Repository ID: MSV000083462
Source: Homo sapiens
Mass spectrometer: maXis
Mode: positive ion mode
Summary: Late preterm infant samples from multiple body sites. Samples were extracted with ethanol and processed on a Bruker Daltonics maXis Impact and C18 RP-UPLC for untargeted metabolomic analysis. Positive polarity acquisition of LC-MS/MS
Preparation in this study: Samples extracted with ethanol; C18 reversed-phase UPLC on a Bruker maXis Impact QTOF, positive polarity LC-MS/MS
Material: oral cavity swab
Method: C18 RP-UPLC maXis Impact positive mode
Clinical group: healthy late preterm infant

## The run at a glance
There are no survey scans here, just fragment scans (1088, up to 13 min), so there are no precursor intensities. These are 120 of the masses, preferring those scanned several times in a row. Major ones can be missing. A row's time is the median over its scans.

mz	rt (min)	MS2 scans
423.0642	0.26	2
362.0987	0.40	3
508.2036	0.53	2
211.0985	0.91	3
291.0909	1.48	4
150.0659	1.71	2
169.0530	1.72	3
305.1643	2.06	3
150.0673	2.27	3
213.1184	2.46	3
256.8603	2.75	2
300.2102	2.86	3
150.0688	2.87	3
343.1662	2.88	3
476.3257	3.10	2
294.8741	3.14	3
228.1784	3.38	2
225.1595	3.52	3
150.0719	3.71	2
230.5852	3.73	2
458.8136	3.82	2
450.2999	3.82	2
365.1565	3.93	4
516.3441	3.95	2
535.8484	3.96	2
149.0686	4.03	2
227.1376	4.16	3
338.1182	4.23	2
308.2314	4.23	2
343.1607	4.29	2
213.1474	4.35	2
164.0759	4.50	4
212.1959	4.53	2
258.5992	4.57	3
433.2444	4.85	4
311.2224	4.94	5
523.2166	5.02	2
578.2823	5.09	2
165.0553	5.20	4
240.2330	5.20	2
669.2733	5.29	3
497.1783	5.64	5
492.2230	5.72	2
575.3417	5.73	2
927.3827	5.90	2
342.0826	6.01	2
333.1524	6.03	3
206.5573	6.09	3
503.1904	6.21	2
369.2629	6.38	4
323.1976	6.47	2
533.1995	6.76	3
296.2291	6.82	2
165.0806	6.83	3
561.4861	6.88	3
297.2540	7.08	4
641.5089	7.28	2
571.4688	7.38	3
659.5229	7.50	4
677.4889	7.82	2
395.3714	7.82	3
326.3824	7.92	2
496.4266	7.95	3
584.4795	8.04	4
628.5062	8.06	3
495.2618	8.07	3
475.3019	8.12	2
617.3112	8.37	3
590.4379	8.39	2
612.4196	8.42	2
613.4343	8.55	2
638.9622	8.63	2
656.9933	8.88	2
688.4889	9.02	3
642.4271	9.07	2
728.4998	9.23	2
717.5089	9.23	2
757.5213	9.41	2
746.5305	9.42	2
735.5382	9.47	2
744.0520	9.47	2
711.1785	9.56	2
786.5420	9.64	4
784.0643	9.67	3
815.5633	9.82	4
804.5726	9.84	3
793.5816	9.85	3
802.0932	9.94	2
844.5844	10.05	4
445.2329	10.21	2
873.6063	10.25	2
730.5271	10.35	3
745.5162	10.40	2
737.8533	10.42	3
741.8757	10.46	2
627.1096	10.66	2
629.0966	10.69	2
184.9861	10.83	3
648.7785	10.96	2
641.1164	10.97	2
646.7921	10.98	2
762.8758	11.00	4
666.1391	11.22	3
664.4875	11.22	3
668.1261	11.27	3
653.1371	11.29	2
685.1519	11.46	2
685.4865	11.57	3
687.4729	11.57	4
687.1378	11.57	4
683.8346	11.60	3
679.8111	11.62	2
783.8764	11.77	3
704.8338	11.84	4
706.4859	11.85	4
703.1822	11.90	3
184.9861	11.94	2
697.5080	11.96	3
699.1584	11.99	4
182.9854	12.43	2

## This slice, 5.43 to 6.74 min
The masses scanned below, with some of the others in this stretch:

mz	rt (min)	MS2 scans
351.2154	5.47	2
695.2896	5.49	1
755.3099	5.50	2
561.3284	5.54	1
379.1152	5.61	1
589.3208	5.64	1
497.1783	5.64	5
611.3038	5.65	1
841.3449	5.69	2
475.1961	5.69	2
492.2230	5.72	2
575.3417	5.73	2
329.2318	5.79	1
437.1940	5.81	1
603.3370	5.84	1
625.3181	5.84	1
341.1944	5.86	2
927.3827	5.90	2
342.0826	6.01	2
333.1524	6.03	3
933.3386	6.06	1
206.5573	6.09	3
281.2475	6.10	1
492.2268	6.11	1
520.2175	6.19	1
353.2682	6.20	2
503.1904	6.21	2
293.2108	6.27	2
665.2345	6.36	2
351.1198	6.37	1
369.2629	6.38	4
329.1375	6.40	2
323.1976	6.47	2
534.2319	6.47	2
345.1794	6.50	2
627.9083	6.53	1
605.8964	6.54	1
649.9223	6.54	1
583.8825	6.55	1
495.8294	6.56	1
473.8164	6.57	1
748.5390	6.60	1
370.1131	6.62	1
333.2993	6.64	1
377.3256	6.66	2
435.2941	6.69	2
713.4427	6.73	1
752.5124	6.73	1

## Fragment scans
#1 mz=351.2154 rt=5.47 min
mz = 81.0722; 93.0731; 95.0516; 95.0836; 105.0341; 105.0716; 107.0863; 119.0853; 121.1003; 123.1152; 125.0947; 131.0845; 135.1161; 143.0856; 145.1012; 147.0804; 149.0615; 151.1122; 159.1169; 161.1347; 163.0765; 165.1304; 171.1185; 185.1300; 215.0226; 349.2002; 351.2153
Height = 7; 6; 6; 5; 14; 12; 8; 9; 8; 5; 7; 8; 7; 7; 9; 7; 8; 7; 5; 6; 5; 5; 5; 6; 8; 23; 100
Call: Ion C20H31O5+, likely [M+H]+ of C20H30O5; structure open.
Fragment ions: 351.2153 = C20H31O5+ precursor | 171.1185 = C13H15+ | 163.0765 = C10H11O2+ | 159.1169 = C12H15+ | 151.1122 = C10H15O+ | 149.0615 = C9H9O2+ | 147.0804 = C10H11O+ | 145.1012 = C11H13+ | 143.0856 = C11H11+ | 135.1161 = C10H15+ | 131.0845 = C10H11+ | 125.0947 = C8H13O+ | 123.1152 = C9H15+ | 121.1003 = C9H13+ | 119.0853 = C9H11+ | 107.0863 = C8H11+ | 105.0716 = C8H9+ | 105.0341 = C7H5O+

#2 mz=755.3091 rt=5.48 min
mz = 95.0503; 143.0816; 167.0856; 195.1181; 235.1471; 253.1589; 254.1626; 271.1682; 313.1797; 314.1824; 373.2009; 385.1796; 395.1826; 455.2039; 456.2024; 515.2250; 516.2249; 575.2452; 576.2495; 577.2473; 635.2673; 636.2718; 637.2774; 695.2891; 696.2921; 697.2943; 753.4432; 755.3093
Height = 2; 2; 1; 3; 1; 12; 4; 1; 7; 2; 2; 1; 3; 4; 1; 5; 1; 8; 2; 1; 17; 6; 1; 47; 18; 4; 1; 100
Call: Ion formula probably C34H52NaO17+.
Fragment ions: 755.3093 = C34H52NaO17+ precursor | 695.2891 = C32H48NaO15+ (loss of C2H4O2) | 575.2452 = C28H40NaO11+ | 515.2250 = C26H36NaO9+ | 455.2039 = C24H32NaO7+ | 195.1181 = C15H15+ | 95.0503 = C6H7O+

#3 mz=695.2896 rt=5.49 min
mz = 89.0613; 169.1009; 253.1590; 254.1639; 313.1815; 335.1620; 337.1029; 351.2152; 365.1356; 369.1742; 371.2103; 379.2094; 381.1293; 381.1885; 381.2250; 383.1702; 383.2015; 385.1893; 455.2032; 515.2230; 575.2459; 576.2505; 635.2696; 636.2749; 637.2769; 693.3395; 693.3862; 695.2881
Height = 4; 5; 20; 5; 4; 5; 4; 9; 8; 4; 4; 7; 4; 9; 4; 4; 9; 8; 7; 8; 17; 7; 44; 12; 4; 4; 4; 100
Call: Ion C32H48NaO15+, likely [M+Na]+ of C32H48O15; structure open. This scan alone may not settle the call.
Fragment ions: 695.2881 = C32H48NaO15+ precursor | 635.2696 = C30H44NaO13+ (loss of C2H4O2) | 515.2230 = C26H36NaO9+ | 455.2032 = C24H32NaO7+ | 385.1893 = C19H29O8+ | 383.2015 = C18H32NaO7+ | 371.2103 = C19H31O7+ | 89.0613 = C4H9O2+

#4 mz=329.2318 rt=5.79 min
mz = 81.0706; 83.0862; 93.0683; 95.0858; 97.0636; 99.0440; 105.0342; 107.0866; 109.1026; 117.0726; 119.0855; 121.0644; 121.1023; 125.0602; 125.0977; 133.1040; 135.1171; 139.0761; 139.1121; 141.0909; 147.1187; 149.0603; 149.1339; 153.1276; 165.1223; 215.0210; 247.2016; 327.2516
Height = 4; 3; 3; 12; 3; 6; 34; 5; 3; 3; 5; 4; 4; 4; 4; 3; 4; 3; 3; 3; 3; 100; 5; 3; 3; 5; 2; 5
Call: Ion formula C18H33O5+; adduct and structure open. This ion alone may not settle the call.
Fragment ions: 149.1339 = C11H17+ | 149.0603 = C9H9O2+ | 125.0977 = C8H13O+ | 125.0602 = C7H9O2+ | 119.0855 = C9H11+ | 107.0866 = C8H11+ | 105.0342 = C7H5O+ | 99.0440 = C5H7O2+ | 95.0858 = C7H11+

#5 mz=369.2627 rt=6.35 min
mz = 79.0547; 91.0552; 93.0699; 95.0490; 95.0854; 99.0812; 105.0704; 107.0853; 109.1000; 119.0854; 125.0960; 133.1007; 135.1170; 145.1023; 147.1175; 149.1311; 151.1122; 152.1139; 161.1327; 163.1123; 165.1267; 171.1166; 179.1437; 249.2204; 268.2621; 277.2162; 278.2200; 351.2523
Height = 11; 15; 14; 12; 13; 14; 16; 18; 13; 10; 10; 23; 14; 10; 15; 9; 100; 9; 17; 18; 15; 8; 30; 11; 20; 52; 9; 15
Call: Probably MG 18:3;O, C21H36O5, as [M+H]+.
Fragment ions: 351.2523 = C21H35O4+ (loss of H2O) | 277.2162 = C18H29O2+ (loss of C3H8O3) | 249.2204 = C17H29O+ | 179.1437 = C12H19O+ | 171.1166 = C13H15+ | 165.1267 = C11H17O+ | 163.1123 = C11H15O+ | 161.1327 = C12H17+ | 151.1122 = C10H15O+ | 149.1311 = C11H17+ | 147.1175 = C11H15+ | 145.1023 = C11H13+ | 135.1170 = C10H15+ | 133.1007 = C10H13+ | 125.0960 = C8H13O+ | 119.0854 = C9H11+ | 109.1000 = C8H13+ | 107.0853 = C8H11+ | 105.0704 = C8H9+ | 99.0812 = C6H11O+ | 95.0854 = C7H11+ | 95.0490 = C6H7O+ | 93.0699 = C7H9+ | 91.0552 = C7H7+ | 79.0547 = C6H7+

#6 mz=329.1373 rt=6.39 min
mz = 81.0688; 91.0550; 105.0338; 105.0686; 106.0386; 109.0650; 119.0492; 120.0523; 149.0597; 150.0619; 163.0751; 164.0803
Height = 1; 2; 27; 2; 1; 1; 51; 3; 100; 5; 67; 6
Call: [M+H]+ of C19H20O5; best candidate, uncertain: 2-(2-benzoyloxyethoxy)ethyl 4-methylbenzoate, Cc1ccc(C(=O)OCCOCCOC(=O)c2ccccc2)cc1. Class: Benzene and substituted derivatives.
Fragment ions: 163.0751 = C10H11O2+ | 149.0597 = C9H9O2+ | 119.0492 = C8H7O+ | 105.0338 = C7H5O+
Ranked candidates for C19H20O5 [M+H]+: 2-(2-benzoyloxyethoxy)ethyl 4-methylbenzoate, Cc1ccc(C(=O)OCCOCCOC(=O)c2ccccc2)cc1 (0.62) | none of these (0.38)

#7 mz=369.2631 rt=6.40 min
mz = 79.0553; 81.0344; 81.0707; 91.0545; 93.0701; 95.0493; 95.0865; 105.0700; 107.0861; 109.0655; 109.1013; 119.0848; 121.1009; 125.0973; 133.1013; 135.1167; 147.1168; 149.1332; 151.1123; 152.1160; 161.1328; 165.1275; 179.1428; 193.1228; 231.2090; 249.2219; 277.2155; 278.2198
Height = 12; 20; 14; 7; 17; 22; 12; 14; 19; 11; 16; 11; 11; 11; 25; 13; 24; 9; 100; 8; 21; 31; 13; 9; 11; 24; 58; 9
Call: Probably MG 18:3;O, C21H36O5, as [M+H]+.
Fragment ions: 277.2155 = C18H29O2+ (loss of C3H8O3) | 249.2219 = C17H29O+ | 231.2090 = C17H27+ | 193.1228 = C12H17O2+ | 179.1428 = C12H19O+ | 165.1275 = C11H17O+ | 161.1328 = C12H17+ | 151.1123 = C10H15O+ | 149.1332 = C11H17+ | 147.1168 = C11H15+ | 135.1167 = C10H15+ | 133.1013 = C10H13+ | 125.0973 = C8H13O+ | 121.1009 = C9H13+ | 119.0848 = C9H11+ | 109.1013 = C8H13+ | 109.0655 = C7H9O+ | 107.0861 = C8H11+ | 105.0700 = C8H9+ | 95.0865 = C7H11+ | 95.0493 = C6H7O+ | 93.0701 = C7H9+ | 91.0545 = C7H7+ | 81.0707 = C6H9+ | 81.0344 = C5H5O+ | 79.0553 = C6H7+

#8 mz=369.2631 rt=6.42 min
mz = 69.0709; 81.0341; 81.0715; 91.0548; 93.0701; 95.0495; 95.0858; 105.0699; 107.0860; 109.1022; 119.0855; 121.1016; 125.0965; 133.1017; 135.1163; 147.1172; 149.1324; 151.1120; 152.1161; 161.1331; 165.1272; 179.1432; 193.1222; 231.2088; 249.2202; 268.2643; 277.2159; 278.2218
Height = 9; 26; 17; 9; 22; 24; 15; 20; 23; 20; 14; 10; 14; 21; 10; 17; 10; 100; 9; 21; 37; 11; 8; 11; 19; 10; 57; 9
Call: Probably MG 18:3;O, C21H36O5, as [M+H]+.
Fragment ions: 277.2159 = C18H29O2+ (loss of C3H8O3) | 249.2202 = C17H29O+ | 231.2088 = C17H27+ | 193.1222 = C12H17O2+ | 179.1432 = C12H19O+ | 165.1272 = C11H17O+ | 161.1331 = C12H17+ | 151.1120 = C10H15O+ | 149.1324 = C11H17+ | 147.1172 = C11H15+ | 135.1163 = C10H15+ | 133.1017 = C10H13+ | 125.0965 = C8H13O+ | 121.1016 = C9H13+ | 119.0855 = C9H11+ | 109.1022 = C8H13+ | 107.0860 = C8H11+ | 105.0699 = C8H9+ | 95.0858 = C7H11+ | 95.0495 = C6H7O+ | 93.0701 = C7H9+ | 91.0548 = C7H7+ | 81.0715 = C6H9+ | 81.0341 = C5H5O+ | 69.0709 = C5H9+

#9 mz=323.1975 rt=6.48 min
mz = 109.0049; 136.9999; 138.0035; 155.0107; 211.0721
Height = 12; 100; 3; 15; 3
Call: [M+H]+ of C15H31O5P, probably butyl 3-dibutoxyphosphorylpropanoate, CCCCOC(=O)CCP(=O)(OCCCC)OCCCC.
Fragment ions: 155.0107 = C3H8O5P+ | 136.9999 = C3H6O4P+ | 109.0049 = C2H6O3P+
Ranked candidates for C15H31O5P [M+H]+: butyl 3-dibutoxyphosphorylpropanoate, CCCCOC(=O)CCP(=O)(OCCCC)OCCCC (0.72) | none of these (0.28)

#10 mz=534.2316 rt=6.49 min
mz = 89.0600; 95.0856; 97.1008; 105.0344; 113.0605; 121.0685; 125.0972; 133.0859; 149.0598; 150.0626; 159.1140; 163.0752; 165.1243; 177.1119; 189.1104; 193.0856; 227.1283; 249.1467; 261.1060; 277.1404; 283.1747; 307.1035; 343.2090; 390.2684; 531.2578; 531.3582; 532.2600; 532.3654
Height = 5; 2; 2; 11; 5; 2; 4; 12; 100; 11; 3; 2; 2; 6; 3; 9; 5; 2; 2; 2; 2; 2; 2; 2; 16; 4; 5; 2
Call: Ion formula probably C27H36NO10+.
Fragment ions: 227.1283 = C12H19O4+ | 193.0856 = C11H13O3+ | 177.1119 = C8H17O4+ | 149.0598 = C9H9O2+ | 133.0859 = C6H13O3+ | 125.0972 = C8H13O+ | 113.0605 = C6H9O2+ | 105.0344 = C7H5O+ | 89.0600 = C4H9O2+
Ranked candidates for C27H32O10 [M+NH4]+: O=C(CCCC(=O)OCCOCCOC(=O)c1ccccc1)OCCOCCOC(=O)c1ccccc1 (in silico) (0.14) | none of these (0.86)

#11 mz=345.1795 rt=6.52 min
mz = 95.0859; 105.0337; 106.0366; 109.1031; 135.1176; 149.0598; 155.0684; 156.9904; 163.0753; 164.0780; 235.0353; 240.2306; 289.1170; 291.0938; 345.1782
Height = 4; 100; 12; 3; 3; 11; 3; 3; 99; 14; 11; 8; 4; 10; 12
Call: Elutes with scan 9, and together they fit one molecule, C15H31O5P, as [M+H]+ there and [M+Na]+ here. That would make the ion C15H31NaO5P+.
Fragment ions: 345.1782 = C15H31NaO5P+ precursor | 289.1170 = C11H23NaO5P+ (loss of C4H8) | 163.0753 = C10H11O2+ | 149.0598 = C9H9O2+ | 105.0337 = C7H5O+
Ranked candidates for C15H31O5P [M+Na]+: butyl 3-dibutoxyphosphorylpropanoate, CCCCOC(=O)CCP(=O)(OCCCC)OCCCC (0.33) | butyl 2-dibutoxyphosphorylpropanoate, CCCCOC(=O)C(C)P(=O)(OCCCC)OCCCC (0.05) | none of these (0.62)

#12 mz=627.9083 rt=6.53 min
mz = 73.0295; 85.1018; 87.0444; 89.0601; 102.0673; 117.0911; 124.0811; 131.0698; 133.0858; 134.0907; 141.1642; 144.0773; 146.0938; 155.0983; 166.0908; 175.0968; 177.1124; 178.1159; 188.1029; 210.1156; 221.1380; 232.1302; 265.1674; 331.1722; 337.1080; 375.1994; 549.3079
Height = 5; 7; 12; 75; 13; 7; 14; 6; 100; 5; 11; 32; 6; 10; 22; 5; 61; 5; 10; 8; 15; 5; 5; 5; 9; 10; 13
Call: Small ions: 141.1642 C10H21+, 89.0601 C4H9O2+, 87.0444 C4H7O2+, 85.1018 C6H13+. Often a marker: 89.0601 (polyethylene glycol unit); isomers are possible.

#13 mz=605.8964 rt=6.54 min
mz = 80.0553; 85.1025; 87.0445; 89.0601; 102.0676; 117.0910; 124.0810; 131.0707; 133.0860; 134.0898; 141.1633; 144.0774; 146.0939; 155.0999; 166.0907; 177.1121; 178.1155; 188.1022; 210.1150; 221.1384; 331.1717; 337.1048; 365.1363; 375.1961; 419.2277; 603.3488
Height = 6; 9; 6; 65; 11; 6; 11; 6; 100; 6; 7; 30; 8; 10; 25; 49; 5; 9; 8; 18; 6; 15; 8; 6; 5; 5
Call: Small ions: 141.1633 C10H21+, 89.0601 C4H9O2+, 87.0445 C4H7O2+, 85.1025 C6H13+. Often a marker: 89.0601 (polyethylene glycol unit); isomers are possible.

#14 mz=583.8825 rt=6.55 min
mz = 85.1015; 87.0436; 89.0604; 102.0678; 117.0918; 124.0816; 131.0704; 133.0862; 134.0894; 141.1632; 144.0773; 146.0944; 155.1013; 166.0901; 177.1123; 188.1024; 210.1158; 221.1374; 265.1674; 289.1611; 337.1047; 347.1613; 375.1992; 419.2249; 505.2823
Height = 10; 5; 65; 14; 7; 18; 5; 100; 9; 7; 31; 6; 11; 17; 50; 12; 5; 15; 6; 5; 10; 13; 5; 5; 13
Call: Small ions: 141.1632 C10H21+, 89.0604 C4H9O2+, 87.0436 C4H7O2+, 85.1015 C6H13+. Often a marker: 89.0604 (polyethylene glycol unit); isomers are possible.

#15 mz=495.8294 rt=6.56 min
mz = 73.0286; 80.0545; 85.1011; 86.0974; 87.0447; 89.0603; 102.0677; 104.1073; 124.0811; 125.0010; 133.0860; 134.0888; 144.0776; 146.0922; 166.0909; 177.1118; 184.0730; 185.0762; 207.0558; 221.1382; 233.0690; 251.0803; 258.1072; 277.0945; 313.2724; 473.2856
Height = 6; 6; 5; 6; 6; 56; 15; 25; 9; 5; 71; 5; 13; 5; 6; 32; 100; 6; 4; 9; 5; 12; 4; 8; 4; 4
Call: Small ions: 104.1073 C5H14NO+, 89.0603 C4H9O2+, 87.0447 C4H7O2+, 86.0974 C5H12N+, 85.1011 C6H13+, 73.0286 C3H5O2+. Often a marker: 104.1073 (choline), 89.0603 (polyethylene glycol unit); isomers are possible.

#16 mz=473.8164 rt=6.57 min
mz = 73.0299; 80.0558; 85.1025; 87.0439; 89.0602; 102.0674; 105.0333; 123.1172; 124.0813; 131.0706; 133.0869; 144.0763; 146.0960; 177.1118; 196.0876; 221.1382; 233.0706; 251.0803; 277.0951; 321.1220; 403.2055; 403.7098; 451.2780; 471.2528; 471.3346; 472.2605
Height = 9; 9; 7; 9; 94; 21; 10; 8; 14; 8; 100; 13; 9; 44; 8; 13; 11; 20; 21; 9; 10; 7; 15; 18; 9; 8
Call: Small ions: 89.0602 C4H9O2+, 87.0439 C4H7O2+, 85.1025 C6H13+, 73.0299 C3H5O2+. Often a marker: 89.0602 (polyethylene glycol unit); isomers are possible.

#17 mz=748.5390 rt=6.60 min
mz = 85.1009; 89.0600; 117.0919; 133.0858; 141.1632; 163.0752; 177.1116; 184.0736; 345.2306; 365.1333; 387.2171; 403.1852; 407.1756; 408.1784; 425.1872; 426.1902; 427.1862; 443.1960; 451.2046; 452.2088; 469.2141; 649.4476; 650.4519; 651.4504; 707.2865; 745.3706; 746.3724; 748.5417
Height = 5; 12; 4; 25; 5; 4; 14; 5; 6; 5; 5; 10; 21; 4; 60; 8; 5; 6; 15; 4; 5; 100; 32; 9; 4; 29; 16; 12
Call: Small ions: 141.1632 C10H21+, 89.0600 C4H9O2+.

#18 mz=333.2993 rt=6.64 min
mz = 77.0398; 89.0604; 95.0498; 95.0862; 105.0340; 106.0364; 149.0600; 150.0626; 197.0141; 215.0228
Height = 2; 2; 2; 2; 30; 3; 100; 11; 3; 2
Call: Tentative formulas, best first: C19H41O4+ 0.70. Top candidate: [M+H]+ of C19H40O4.

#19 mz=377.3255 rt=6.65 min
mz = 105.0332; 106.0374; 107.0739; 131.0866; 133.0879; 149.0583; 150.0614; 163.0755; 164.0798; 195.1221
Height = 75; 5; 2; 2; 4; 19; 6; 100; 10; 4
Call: Tentative formulas, best first: C21H45O5+ 0.63. Top candidate: [M+H]+ of C21H44O5.

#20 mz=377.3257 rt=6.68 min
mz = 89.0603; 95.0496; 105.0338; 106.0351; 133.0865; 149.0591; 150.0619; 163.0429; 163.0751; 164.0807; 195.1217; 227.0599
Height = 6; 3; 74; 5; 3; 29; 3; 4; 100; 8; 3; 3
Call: Tentative formulas, best first: C21H45O5+ 0.63. Top candidate: [M+H]+ of C21H44O5. Small ions: 89.0603 C4H9O2+.

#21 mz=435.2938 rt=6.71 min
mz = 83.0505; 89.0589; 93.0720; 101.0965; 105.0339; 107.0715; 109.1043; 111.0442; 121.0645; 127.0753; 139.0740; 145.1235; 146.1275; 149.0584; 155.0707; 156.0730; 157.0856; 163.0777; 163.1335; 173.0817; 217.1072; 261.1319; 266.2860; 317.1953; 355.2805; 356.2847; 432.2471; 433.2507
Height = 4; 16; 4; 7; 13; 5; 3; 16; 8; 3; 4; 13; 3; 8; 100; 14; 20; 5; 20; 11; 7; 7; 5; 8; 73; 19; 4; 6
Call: [M+H]+ of C22H42O8; a weak lead is Bis[2-(2-butoxyethoxy)ethyl] hexandioate, CCCCOCCOCCOC(=O)CCCCC(=O)OCCOCCOCCCC or something close to it. This ion alone may not settle the call.
Fragment ions: 317.1953 = C16H29O6+ | 261.1319 = C12H21O6+ | 217.1072 = C10H17O5+ | 173.0817 = C8H13O4+ | 163.1335 = C8H19O3+ | 157.0856 = C8H13O3+ | 155.0707 = C8H11O3+ | 149.0584 = C9H9O2+ | 145.1235 = C8H17O2+ | 121.0645 = C8H9O+ | 111.0442 = C6H7O2+ | 107.0715 = C4H11O3+ | 105.0339 = C7H5O+ | 101.0965 = C6H13O+ | 89.0589 = C4H9O2+

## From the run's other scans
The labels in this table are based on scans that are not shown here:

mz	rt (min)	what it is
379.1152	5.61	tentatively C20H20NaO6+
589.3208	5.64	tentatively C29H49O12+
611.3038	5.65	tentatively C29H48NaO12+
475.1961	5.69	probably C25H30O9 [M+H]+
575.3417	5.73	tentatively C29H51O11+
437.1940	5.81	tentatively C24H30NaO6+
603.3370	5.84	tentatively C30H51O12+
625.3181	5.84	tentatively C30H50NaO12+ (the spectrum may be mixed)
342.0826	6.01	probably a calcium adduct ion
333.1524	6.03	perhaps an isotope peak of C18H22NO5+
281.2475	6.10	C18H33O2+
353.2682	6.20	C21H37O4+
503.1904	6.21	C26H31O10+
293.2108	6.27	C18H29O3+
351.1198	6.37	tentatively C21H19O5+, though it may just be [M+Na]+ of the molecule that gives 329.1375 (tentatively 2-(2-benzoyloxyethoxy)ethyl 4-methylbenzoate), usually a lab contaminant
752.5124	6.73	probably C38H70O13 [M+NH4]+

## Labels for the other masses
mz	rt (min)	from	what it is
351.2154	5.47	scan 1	probably C20H30O5 [M+H]+
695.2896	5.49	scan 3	probably C32H48O15 [M+Na]+
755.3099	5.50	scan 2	tentatively C34H52NaO17+
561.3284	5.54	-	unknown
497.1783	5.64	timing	probably [M+Na]+ of the molecule that gives 475.1961 (C25H30O9)
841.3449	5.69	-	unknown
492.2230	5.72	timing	probably [M+NH4]+ of the molecule that gives 475.1961 (C25H30O9)
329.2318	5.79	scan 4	probably C18H33O5+
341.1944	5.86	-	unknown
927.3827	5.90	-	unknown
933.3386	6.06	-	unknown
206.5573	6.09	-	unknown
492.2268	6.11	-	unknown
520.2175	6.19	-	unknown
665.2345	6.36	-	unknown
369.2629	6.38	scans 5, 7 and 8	likely MG 18:3;O, C21H36O5 [M+H]+
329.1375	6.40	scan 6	tentatively 2-(2-benzoyloxyethoxy)ethyl 4-methylbenzoate, C19H20O5 [M+H]+, usually a lab contaminant
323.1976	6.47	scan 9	likely butyl 3-dibutoxyphosphorylpropanoate, C15H31O5P [M+H]+, usually a lab contaminant
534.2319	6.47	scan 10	tentatively C27H36NO10+
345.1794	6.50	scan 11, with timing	probably [M+Na]+ of the molecule that gives 323.1976 (likely butyl 3-dibutoxyphosphorylpropanoate), usually a lab contaminant
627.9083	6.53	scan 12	unknown
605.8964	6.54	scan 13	unknown
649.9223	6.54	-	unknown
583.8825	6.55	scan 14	unknown
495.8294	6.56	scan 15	unknown
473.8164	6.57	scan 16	unknown
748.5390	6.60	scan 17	unknown
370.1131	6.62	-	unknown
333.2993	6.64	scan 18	unknown
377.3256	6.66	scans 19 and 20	unknown
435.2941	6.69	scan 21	tentatively Bis[2-(2-butoxyethoxy)ethyl] hexandioate or an isomer, C22H42O8 [M+H]+, usually a lab contaminant
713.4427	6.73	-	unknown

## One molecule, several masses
- At 5.69 min, 3 masses probably come from one molecule, C25H30O9: 475.1961 [M+H]+, 497.1783 [M+Na]+ and 492.2230 [M+NH4]+.
- At 6.47 min, 2 masses probably come from one molecule, likely butyl 3-dibutoxyphosphorylpropanoate (C15H31O5P), usually a lab contaminant: 323.1976 [M+H]+ and 345.1794 [M+Na]+.